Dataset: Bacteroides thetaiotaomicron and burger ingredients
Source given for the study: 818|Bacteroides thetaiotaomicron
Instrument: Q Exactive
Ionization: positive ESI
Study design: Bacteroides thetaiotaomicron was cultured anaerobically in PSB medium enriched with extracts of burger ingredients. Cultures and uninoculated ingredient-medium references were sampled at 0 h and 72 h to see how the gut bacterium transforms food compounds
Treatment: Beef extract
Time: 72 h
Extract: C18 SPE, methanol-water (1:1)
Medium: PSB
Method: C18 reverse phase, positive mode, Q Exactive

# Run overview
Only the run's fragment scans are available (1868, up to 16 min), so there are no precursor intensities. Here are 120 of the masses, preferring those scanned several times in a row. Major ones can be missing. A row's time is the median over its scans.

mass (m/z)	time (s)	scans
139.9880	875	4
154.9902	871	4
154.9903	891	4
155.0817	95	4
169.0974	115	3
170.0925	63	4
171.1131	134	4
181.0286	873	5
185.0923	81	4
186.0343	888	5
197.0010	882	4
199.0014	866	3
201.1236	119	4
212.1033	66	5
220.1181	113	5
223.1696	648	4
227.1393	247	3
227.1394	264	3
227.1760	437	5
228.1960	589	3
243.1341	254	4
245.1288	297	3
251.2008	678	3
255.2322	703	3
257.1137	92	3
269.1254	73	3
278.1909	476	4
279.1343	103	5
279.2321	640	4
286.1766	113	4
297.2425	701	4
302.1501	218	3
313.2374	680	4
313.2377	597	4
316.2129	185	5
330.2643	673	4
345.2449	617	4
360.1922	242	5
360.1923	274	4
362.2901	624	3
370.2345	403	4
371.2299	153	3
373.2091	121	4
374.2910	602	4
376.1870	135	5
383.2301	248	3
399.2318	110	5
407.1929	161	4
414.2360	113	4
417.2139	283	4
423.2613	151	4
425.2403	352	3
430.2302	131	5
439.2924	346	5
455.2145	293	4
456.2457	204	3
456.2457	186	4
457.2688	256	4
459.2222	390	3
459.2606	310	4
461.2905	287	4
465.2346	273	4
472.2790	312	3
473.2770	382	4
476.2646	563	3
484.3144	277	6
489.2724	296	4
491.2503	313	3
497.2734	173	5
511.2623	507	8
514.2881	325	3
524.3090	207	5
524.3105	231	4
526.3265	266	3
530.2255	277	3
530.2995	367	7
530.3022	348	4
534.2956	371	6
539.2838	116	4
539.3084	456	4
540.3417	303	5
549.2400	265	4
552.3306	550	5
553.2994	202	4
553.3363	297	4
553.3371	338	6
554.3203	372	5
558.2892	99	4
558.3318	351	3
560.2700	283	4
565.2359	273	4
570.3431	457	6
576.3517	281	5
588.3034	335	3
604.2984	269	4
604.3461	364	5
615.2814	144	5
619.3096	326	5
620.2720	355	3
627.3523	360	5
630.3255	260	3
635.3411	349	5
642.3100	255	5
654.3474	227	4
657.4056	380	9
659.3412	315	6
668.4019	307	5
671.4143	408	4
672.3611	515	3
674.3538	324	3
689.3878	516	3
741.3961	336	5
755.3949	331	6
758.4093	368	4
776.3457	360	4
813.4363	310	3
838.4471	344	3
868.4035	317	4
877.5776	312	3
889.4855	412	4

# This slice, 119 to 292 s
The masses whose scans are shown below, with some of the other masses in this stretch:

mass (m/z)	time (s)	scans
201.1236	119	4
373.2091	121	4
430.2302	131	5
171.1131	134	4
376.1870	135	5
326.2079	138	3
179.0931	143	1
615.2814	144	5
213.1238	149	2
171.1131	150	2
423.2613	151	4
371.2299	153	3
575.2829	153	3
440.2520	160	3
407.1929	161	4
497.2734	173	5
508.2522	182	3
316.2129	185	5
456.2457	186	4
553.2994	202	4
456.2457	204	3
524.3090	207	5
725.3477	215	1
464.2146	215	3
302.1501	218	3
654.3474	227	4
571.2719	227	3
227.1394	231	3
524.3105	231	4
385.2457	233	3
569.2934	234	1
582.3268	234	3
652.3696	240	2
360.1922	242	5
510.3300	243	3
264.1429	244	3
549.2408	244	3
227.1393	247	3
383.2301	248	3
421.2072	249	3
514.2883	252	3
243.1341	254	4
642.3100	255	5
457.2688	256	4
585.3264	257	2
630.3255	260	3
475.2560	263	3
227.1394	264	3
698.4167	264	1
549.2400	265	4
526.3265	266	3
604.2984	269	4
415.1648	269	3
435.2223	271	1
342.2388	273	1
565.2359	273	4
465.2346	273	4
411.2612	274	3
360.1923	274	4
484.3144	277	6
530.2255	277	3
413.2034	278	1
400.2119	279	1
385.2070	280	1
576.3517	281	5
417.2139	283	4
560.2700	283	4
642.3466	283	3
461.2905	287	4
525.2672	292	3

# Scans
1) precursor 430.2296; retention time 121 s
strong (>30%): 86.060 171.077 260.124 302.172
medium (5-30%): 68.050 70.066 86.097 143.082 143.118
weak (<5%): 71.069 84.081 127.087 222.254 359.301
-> Ion C18H32N5O7+, likely [M+H]+ of C18H31N5O7; structure open. Confidence 0.99. Class: Carboxylic acids and derivatives.
Possible structures for C18H31N5O7 [M+H]+ (probability): CC(C)CC(NC(=O)CN)C(=O)N1CC(O)CC1C(=O)NCC(=O)NC(C)C(=O)O (in silico), p=0.08; CCC(C)C(NC(=O)CN)C(=O)N1CC(O)CC1C(=O)NCC(=O)NC(C)C(=O)O (in silico), p=0.03; not listed, p=0.89
Peak formulas, by exact mass: 68.050: C4H6N+; 70.066: C4H8N+; 84.081: C5H10N+; 86.060: C4H8NO+; 86.097: C5H12N+; 127.087: C6H11N2O+; 143.082: C6H11N2O2+; 143.118: C7H15N2O+; 171.077: C7H11N2O3+; 260.124: C10H18N3O5+ loss of C8H14N2O2; 302.172: C13H24N3O5+ loss of C5H8N2O2

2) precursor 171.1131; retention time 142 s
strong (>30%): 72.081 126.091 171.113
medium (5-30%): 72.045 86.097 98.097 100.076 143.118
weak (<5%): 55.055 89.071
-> Composition C8H15N2O2+; not identified further. Confidence 1.00. Class: Carboxylic acids and derivatives.
Peak formulas, by exact mass: 55.055: C4H7+ loss of C4H8N2O2; 72.045: C3H6NO+ loss of C5H9NO; 72.081: C4H10N+ loss of C4H5NO2; 86.097: C5H12N+ loss of C3H3NO2; 98.097: C6H12N+ loss of C2H3NO2; 100.076: C5H10NO+ loss of C3H5NO; 126.091: C7H12NO+ loss of CH3NO; 143.118: C7H15N2O+ loss of CO; 171.113: C8H15N2O2+ precursor

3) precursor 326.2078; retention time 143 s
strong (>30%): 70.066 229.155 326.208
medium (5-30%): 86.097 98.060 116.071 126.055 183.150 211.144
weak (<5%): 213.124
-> Ion C16H28N3O4+, likely [M+H]+ of C16H27N3O4; structure open. Confidence 0.97.
Possible structures for C16H27N3O4 [M+H]+ (probability): Pro-Ile-Pro, CCC(C)C(NC(=O)C1CCCN1)C(=O)N1CCCC1C(=O)O, p=0.12; Ile-Pro-Pro, CCC(C)C(N)C(=O)N1CCCC1C(=O)N1CCCC1C(=O)O, p=0.08; Pro-Leu-Pro, CC(C)CC(NC(=O)C1CCCN1)C(=O)N1CCCC1C(=O)O, p=0.07; not listed, p=0.73
Peak formulas, by exact mass: 70.066: C4H8N+; 86.097: C5H12N+; 98.060: C5H8NO+; 116.071: C5H10NO2+; 126.055: C6H8NO2+; 183.150: C10H19N2O+ loss of C6H9NO3; 211.144: C11H19N2O2+ loss of C5H9NO2; 213.124: C10H17N2O3+ loss of C6H11NO; 229.155: C11H21N2O3+ loss of C5H7NO; 326.208: C16H28N3O4+ precursor

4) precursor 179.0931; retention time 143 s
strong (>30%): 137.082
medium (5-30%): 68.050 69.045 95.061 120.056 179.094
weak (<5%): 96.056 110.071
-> Composition C8H11N4O+; not identified further. Confidence 1.00.
Peak formulas, by exact mass: 68.050: C4H6N+ loss of C4H5N3O; 69.045: C3H5N2+ loss of C5H6N2O; 95.061: C5H7N2+ loss of C3H4N2O; 110.071: C5H8N3+ loss of C3H3NO; 120.056: C6H6N3+ loss of C2H5NO; 137.082: C6H9N4+ loss of C2H2O; 179.094: C8H11N4O+ precursor

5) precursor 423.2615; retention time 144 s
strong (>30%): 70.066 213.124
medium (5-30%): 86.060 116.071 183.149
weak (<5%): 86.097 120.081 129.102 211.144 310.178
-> Ion C21H35N4O5+, likely [M+H]+ of C21H34N4O5; structure open. Confidence 0.97. Class: Polypeptides.
Possible structures for C21H34N4O5 [M+H]+ (probability): CC(C)CC(NC(=O)C1CCCN1)C(=O)N1CCCC1C(=O)N1CCCC1C(=O)O (in silico), p=0.07; CCC(C)C(NC(=O)C1CCCN1)C(=O)N1CCCC1C(=O)N1CCCC1C(=O)O (in silico), p=0.06; not listed, p=0.87
Peak formulas, by exact mass: 70.066: C4H8N+; 86.060: C4H8NO+; 86.097: C5H12N+; 116.071: C5H10NO2+; 120.081: C8H10N+; 183.149: C10H19N2O+; 211.144: C11H19N2O2+; 213.124: C10H17N2O3+

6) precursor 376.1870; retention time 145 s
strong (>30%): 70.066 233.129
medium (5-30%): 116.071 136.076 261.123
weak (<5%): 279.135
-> Ion C19H26N3O5+, likely [M+H]+ of C19H25N3O5; structure open. Confidence 0.99.
Possible structures for C19H25N3O5 [M+H]+ (probability): Pro-Tyr-Pro, O=C(NC(Cc1ccc(O)cc1)C(=O)N1CCCC1C(=O)O)C1CCCN1, p=0.46; Tyr-Pro-Pro, NC(Cc1ccc(O)cc1)C(=O)N1CCCC1C(=O)N1CCCC1C(=O)O, p=0.06; not listed, p=0.48
Peak formulas, by exact mass: 70.066: C4H8N+; 116.071: C5H10NO2+; 136.076: C8H10NO+; 233.129: C13H17N2O2+ loss of C6H9NO3; 261.123: C14H17N2O3+ loss of C5H9NO2; 279.135: C14H19N2O4+ loss of C5H7NO

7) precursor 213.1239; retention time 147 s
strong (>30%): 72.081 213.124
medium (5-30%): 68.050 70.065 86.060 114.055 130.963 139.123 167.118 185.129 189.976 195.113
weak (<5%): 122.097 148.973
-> Composition C10H17N2O3+; not identified further. Confidence 1.00. Class: Carboxylic acids and derivatives.
Peak formulas, by exact mass: 68.050: C4H6N+ loss of C6H11NO3; 70.065: C4H8N+ loss of C6H9NO3; 72.081: C4H10N+ loss of C6H7NO3; 86.060: C4H8NO+ loss of C6H9NO2; 114.055: C5H8NO2+ loss of C5H9NO; 122.097: C8H12N+ loss of C2H5NO3; 139.123: C8H15N2+ loss of C2H2O3; 167.118: C9H15N2O+ loss of CH2O2; 185.129: C9H17N2O2+ loss of CO; 195.113: C10H15N2O2+ loss of H2O; 213.124: C10H17N2O3+ precursor

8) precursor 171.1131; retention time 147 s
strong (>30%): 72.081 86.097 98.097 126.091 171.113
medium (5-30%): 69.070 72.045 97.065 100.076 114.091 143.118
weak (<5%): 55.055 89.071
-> Composition C8H15N2O2+; not identified further. Confidence 1.00. Class: Carboxylic acids and derivatives.
Peak formulas, by exact mass: 55.055: C4H7+ loss of C4H8N2O2; 69.070: C5H9+ loss of C3H6N2O2; 72.045: C3H6NO+ loss of C5H9NO; 72.081: C4H10N+ loss of C4H5NO2; 86.097: C5H12N+ loss of C3H3NO2; 97.065: C6H9O+ loss of C2H6N2O; 98.097: C6H12N+ loss of C2H3NO2; 100.076: C5H10NO+ loss of C3H5NO; 114.091: C6H12NO+ loss of C2H3NO; 126.091: C7H12NO+ loss of CH3NO; 143.118: C7H15N2O+ loss of CO; 171.113: C8H15N2O2+ precursor

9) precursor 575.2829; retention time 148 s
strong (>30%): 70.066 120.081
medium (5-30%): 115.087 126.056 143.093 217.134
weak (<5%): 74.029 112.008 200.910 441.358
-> Ion C27H39N6O8+, likely [M+H]+ of C27H38N6O8; structure open. Confidence 0.94.
Peak formulas, by exact mass: 70.066: C4H8N+; 115.087: C5H11N2O+; 120.081: C8H10N+; 126.056: C6H8NO2+; 143.093: C5H11N4O+; 217.134: C13H17N2O+

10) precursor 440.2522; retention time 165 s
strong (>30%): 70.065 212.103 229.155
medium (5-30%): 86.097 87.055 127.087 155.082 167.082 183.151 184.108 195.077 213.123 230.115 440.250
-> Fragments with one fitting formula: 167.082 C8H11N2O2+, 155.082 C7H11N2O2+, 127.087 C6H11N2O+, 87.055 C3H7N2O+, 86.097 C5H12N+, 70.065 C4H8N+. Often a marker: 70.065 (proline immonium); isomers are possible. No formula scored well. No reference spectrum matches.

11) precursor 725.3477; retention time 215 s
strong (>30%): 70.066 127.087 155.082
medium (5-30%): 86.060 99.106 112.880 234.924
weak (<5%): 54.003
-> Fragments with one fitting formula: 155.082 C7H11N2O2+, 127.087 C6H11N2O+, 86.060 C4H8NO+, 70.066 C4H8N+. Often a marker: 70.066 (proline immonium); isomers are possible. No formula scored well. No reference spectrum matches.

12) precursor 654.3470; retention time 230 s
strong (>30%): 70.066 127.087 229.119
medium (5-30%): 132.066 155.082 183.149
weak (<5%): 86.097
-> Best ion formula, uncertain: C29H48N7O10+. Confidence 0.81. Class: Polypeptides.
Peak formulas, by exact mass: 70.066: C4H8N+; 127.087: C6H11N2O+; 132.066: C5H10NO3+; 155.082: C7H11N2O2+; 183.149: C10H19N2O+; 229.119: C10H17N2O4+

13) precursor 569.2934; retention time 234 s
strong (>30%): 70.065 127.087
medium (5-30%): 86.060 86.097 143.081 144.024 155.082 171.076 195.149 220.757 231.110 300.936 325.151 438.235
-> Fragments with one fitting formula: 171.076 C7H11N2O3+, 155.082 C7H11N2O2+, 143.081 C6H11N2O2+, 127.087 C6H11N2O+, 86.097 C5H12N+, 86.060 C4H8NO+, 70.065 C4H8N+. Often a marker: 86.097 (leucine or isoleucine immonium), 70.065 (proline immonium); isomers are possible. Tentative formulas, best first: C24H45N2O13+, score 0.14. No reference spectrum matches.

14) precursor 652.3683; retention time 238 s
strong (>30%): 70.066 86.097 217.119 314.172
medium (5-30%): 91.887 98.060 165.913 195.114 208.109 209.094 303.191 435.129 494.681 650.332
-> Ion C30H50N7O9+, likely [M+H]+ of C30H49N7O9; structure open. This scan alone may not settle the call. Confidence 0.82.
Peak formulas, by exact mass: 70.066: C4H8N+; 86.097: C5H12N+; 98.060: C5H8NO+; 195.114: C10H15N2O2+; 208.109: C10H14N3O2+; 217.119: C9H17N2O4+

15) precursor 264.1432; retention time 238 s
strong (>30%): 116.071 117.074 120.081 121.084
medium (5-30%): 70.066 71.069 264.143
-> Fragments with one fitting formula: 120.081 C8H10N+, 116.071 C5H10NO2+, 70.066 C4H8N+. Often a marker: 120.081 (phenylalanine immonium), 70.066 (proline immonium); isomers are possible. No formula scored well. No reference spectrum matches.

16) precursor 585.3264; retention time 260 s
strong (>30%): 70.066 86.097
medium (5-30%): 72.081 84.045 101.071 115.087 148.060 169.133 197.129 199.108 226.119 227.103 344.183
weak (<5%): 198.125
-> [M+H]+ of C26H44N6O9; a weak lead is CC(C)CC(NC(=O)C(CCC(N)=O)NC(=O)C1CCCN1C(=O)C(N)C(C)C)C(=O)NC(CCC(=O)O)C(=O)O or something close to it. Confidence 0.52. Class: Polypeptides.
Peak formulas, by exact mass: 70.066: C4H8N+; 72.081: C4H10N+; 84.045: C4H6NO+; 86.097: C5H12N+; 101.071: C4H9N2O+; 115.087: C5H11N2O+; 148.060: C5H10NO4+; 169.133: C9H17N2O+; 197.129: C10H17N2O2+; 199.108: C9H15N2O3+; 226.119: C10H16N3O3+; 227.103: C10H15N2O4+; 344.183: C15H26N3O6+

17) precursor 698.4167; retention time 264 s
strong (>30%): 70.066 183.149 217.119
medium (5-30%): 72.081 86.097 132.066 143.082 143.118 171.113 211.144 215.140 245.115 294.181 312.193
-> Fragments with one fitting formula: 171.113 C8H15N2O2+, 143.118 C7H15N2O+, 143.082 C6H11N2O2+, 132.066 C5H10NO3+, 86.097 C5H12N+, 72.081 C4H10N+, 70.066 C4H8N+. Often a marker: 70.066 (proline immonium); isomers are possible. Tentative formulas, best first: C42H56N3O6+, score 0.09. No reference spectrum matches.

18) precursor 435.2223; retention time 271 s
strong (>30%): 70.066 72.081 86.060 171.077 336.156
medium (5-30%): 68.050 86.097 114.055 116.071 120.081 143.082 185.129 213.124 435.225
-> Best ion formula, uncertain: C21H31N4O6+. This ion alone may not settle the call. Confidence 0.56.
Peak formulas, by exact mass: 68.050: C4H6N+; 70.066: C4H8N+; 72.081: C4H10N+; 86.060: C4H8NO+; 86.097: C5H12N+; 114.055: C5H8NO2+; 116.071: C5H10NO2+; 120.081: C8H10N+; 143.082: C6H11N2O2+; 171.077: C7H11N2O3+; 185.129: C9H17N2O2+; 213.124: C10H17N2O3+; 336.156: C16H22N3O5+ loss of C5H9NO; 435.225: C21H31N4O6+ precursor

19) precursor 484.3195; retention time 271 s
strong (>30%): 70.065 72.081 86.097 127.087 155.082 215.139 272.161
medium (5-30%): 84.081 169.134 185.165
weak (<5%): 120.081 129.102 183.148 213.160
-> Fragments with one fitting formula: 169.134 C9H17N2O+, 155.082 C7H11N2O2+, 127.087 C6H11N2O+, 86.097 C5H12N+, 84.081 C5H10N+, 72.081 C4H10N+, 70.065 C4H8N+. Often a marker: 86.097 (leucine or isoleucine immonium), 70.065 (proline immonium); isomers are possible. No formula scored well. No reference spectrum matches.

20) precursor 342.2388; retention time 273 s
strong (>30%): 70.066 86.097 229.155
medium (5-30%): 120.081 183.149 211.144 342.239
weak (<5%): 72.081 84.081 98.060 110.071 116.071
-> Ion C17H32N3O4+, likely [M+H]+ of C17H31N3O4; structure open. Confidence 0.99. Class: Carboxylic acids and derivatives.
Possible structures for C17H31N3O4 [M+H]+ (probability): diprotin A, CCC(C)C(N)C(=O)N1CCCC1C(=O)NC(C(=O)O)C(C)CC, p=0.13; Ile-Leu-Pro, CCC(C)C(N)C(=O)NC(CC(C)C)C(=O)N1CCCC1C(=O)O, p=0.05; Ile-Ile-Pro, CCC(C)C(N)C(=O)NC(C(=O)N1CCCC1C(=O)O)C(C)CC, p=0.04; not listed, p=0.78
Peak formulas, by exact mass: 70.066: C4H8N+; 86.097: C5H12N+; 120.081: C8H10N+; 183.149: C10H19N2O+ loss of C7H13NO3; 211.144: C11H19N2O2+ loss of C6H13NO2; 229.155: C11H21N2O3+ loss of C6H11NO; 342.239: C17H32N3O4+ precursor

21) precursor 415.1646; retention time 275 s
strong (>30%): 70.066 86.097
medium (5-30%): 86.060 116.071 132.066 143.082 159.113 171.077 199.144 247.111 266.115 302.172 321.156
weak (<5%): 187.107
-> Ion C17H27N4O6S+, likely [M+H]+ of C17H26N4O6S; structure open. Confidence 0.88. Class: Polypeptides.
Possible structures for C17H26N4O6S [M+H]+ (probability): CSCCC(NC(=O)C1CCCN1C(=O)CNC(=O)C1CCC(=O)N1)C(=O)O (in silico), p=0.21; not listed, p=0.79
Peak formulas, by exact mass: 70.066: C4H8N+; 86.060: C4H8NO+; 86.097: C5H12N+; 116.071: C5H10NO2+; 132.066: C5H10NO3+; 143.082: C6H11N2O2+; 159.113: C7H15N2O2+; 171.077: C7H11N2O3+; 187.107: C8H15N2O3+; 199.144: C10H19N2O2+; 247.111: C10H19N2O3S+ loss of C7H8N2O3; 266.115: C12H16N3O4+ loss of C5H11NO2S; 302.172: C13H24N3O5+ loss of C4H3NOS; 321.156: C15H21N4O4+ loss of C2H6O2S

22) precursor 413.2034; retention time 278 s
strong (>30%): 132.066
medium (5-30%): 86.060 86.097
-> Ion C18H29N4O7+, likely [M+H]+ of C18H28N4O7; structure open. Confidence 0.76.
Peak formulas, by exact mass: 86.060: C4H8NO+; 86.097: C5H12N+; 132.066: C5H10NO3+

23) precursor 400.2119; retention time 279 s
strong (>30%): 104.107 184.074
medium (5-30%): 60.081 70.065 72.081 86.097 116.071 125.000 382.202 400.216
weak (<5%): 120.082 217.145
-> A weak lead: LPC 8:0;O, C16H34NO8P, [M+H]+. Confidence 0.61.
Peak formulas, by exact mass: 60.081: C3H10N+; 70.065: C4H8N+; 72.081: C4H10N+; 86.097: C5H12N+; 104.107: C5H14NO+; 116.071: C5H10NO2+; 125.000: C2H6O4P+; 184.074: C5H15NO4P+

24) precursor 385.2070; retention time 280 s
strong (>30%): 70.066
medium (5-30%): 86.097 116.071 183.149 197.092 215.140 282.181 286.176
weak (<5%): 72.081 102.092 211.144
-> Fragments with one fitting formula: 116.071 C5H10NO2+, 86.097 C5H12N+, 70.066 C4H8N+. Often a marker: 70.066 (proline immonium); isomers are possible. No formula scored well. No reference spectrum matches.

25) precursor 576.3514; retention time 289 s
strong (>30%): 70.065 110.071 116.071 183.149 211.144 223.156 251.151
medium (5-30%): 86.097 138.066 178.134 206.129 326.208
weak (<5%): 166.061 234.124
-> Ion C28H46N7O6+, likely [M+H]+ of C28H45N7O6; structure open. Confidence 1.00. Class: Polypeptides.
Peak formulas, by exact mass: 70.065: C4H8N+; 86.097: C5H12N+; 110.071: C5H8N3+; 116.071: C5H10NO2+; 138.066: C6H8N3O+; 166.061: C7H8N3O2+; 178.134: C10H16N3+; 183.149: C10H19N2O+; 206.129: C11H16N3O+; 211.144: C11H19N2O2+; 223.156: C11H19N4O+; 251.151: C12H19N4O2+; 326.208: C16H28N3O4+

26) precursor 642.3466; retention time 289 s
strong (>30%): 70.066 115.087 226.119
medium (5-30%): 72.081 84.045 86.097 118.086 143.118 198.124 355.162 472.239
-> Ion C28H48N7O10+, likely [M+H]+ of C28H47N7O10; structure open. Confidence 0.99.
Peak formulas, by exact mass: 70.066: C4H8N+; 72.081: C4H10N+; 84.045: C4H6NO+; 86.097: C5H12N+; 115.087: C5H11N2O+; 118.086: C5H12NO2+; 143.118: C7H15N2O+; 198.124: C9H16N3O2+; 226.119: C10H16N3O3+; 355.162: C15H23N4O6+; 472.239: C20H34N5O8+ loss of C8H14N2O2

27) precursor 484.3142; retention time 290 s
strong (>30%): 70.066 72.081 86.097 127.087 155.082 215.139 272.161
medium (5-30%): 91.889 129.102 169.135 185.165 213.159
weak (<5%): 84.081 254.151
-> Ion C23H42N5O6+, likely [M+H]+ of C23H41N5O6; structure open. Confidence 0.98. Class: Polypeptides.
Possible structures for C23H41N5O6 [M+H]+ (probability): CC(C)CC(NC(=O)C(N)C(C)C)C(=O)NCC(=O)N1CCCC1C(=O)NC(C(=O)O)C(C)C, p=0.47; CCC(C)C(NC(=O)C(N)C(C)C)C(=O)NCC(=O)N1CCCC1C(=O)NC(C(=O)O)C(C)C (in silico), p=0.04; CCC(C)C(N)C(=O)NC(C(=O)NCC(=O)N1CCCC1C(=O)NC(C(=O)O)C(C)C)C(C)C (in silico), p=0.04; not listed, p=0.45
Peak formulas, by exact mass: 70.066: C4H8N+; 72.081: C4H10N+; 84.081: C5H10N+; 86.097: C5H12N+; 127.087: C6H11N2O+; 129.102: C6H13N2O+; 155.082: C7H11N2O2+; 169.135: C9H17N2O+; 185.165: C10H21N2O+; 213.159: C11H21N2O2+; 215.139: C10H19N2O3+; 254.151: C12H20N3O3+; 272.161: C12H22N3O4+

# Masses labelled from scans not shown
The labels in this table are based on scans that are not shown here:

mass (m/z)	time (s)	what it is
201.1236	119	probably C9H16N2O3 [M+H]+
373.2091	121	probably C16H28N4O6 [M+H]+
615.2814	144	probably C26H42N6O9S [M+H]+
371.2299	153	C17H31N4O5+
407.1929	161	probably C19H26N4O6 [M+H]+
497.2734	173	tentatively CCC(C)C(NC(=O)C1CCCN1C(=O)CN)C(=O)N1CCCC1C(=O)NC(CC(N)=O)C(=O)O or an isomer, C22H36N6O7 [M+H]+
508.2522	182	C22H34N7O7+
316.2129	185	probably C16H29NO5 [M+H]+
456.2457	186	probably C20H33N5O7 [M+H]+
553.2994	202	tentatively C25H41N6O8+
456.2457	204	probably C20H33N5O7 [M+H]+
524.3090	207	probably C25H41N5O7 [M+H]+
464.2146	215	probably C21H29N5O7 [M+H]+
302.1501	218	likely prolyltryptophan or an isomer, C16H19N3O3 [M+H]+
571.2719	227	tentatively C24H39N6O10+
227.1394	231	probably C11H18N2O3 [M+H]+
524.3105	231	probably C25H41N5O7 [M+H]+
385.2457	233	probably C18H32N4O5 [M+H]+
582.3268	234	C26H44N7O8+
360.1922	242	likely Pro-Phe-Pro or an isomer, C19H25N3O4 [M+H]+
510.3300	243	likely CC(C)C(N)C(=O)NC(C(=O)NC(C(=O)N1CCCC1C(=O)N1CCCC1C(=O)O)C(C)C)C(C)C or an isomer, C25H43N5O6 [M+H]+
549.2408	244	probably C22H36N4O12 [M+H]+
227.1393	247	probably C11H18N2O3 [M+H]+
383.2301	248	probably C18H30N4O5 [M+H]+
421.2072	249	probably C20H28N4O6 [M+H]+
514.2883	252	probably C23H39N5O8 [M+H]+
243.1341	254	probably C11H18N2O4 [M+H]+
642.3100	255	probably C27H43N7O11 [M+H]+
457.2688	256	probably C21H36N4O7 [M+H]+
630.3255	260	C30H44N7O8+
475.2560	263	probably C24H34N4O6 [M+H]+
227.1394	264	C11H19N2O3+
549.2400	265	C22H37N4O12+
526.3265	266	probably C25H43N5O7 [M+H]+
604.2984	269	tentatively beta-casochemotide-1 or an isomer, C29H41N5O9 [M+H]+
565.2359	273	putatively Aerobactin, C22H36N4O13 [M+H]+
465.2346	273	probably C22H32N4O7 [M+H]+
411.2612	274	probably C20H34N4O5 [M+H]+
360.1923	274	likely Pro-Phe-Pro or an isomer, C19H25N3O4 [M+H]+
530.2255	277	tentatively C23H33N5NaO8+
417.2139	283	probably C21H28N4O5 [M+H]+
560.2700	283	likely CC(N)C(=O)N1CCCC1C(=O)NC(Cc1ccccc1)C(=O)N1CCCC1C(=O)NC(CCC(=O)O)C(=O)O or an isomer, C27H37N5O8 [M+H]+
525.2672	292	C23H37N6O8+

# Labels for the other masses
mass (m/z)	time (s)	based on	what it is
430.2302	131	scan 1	probably C18H31N5O7 [M+H]+
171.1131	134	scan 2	C8H15N2O2+
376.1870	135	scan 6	probably C19H25N3O5 [M+H]+
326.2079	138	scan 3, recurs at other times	probably C16H27N3O4 [M+H]+ (perhaps background, or a peak's tail)
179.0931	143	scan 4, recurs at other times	C8H11N4O+ (perhaps background, or a peak's tail)
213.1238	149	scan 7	C10H17N2O3+
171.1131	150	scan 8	C8H15N2O2+
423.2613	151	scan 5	probably C21H34N4O5 [M+H]+
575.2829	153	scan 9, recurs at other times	probably C27H38N6O8 [M+H]+ (perhaps background, or a peak's tail)
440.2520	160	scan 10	no label
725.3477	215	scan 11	no label
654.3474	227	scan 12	tentatively C29H48N7O10+
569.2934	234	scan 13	no label
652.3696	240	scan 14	probably C30H49N7O9 [M+H]+
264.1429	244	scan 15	no label
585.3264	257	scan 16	tentatively CC(C)CC(NC(=O)C(CCC(N)=O)NC(=O)C1CCCN1C(=O)C(N)C(C)C)C(=O)NC(CCC(=O)O)C(=O)O or an isomer, C26H44N6O9 [M+H]+
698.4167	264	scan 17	no label
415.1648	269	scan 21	probably C17H26N4O6S [M+H]+
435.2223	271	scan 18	tentatively C21H31N4O6+
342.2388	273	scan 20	probably C17H31N3O4 [M+H]+
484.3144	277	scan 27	probably C23H41N5O6 [M+H]+
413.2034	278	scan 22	probably C18H28N4O7 [M+H]+
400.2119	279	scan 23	tentatively LPC 8:0;O, C16H34NO8P [M+H]+
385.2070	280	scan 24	no label
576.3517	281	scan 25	probably C28H45N7O6 [M+H]+
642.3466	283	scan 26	probably C28H47N7O10 [M+H]+
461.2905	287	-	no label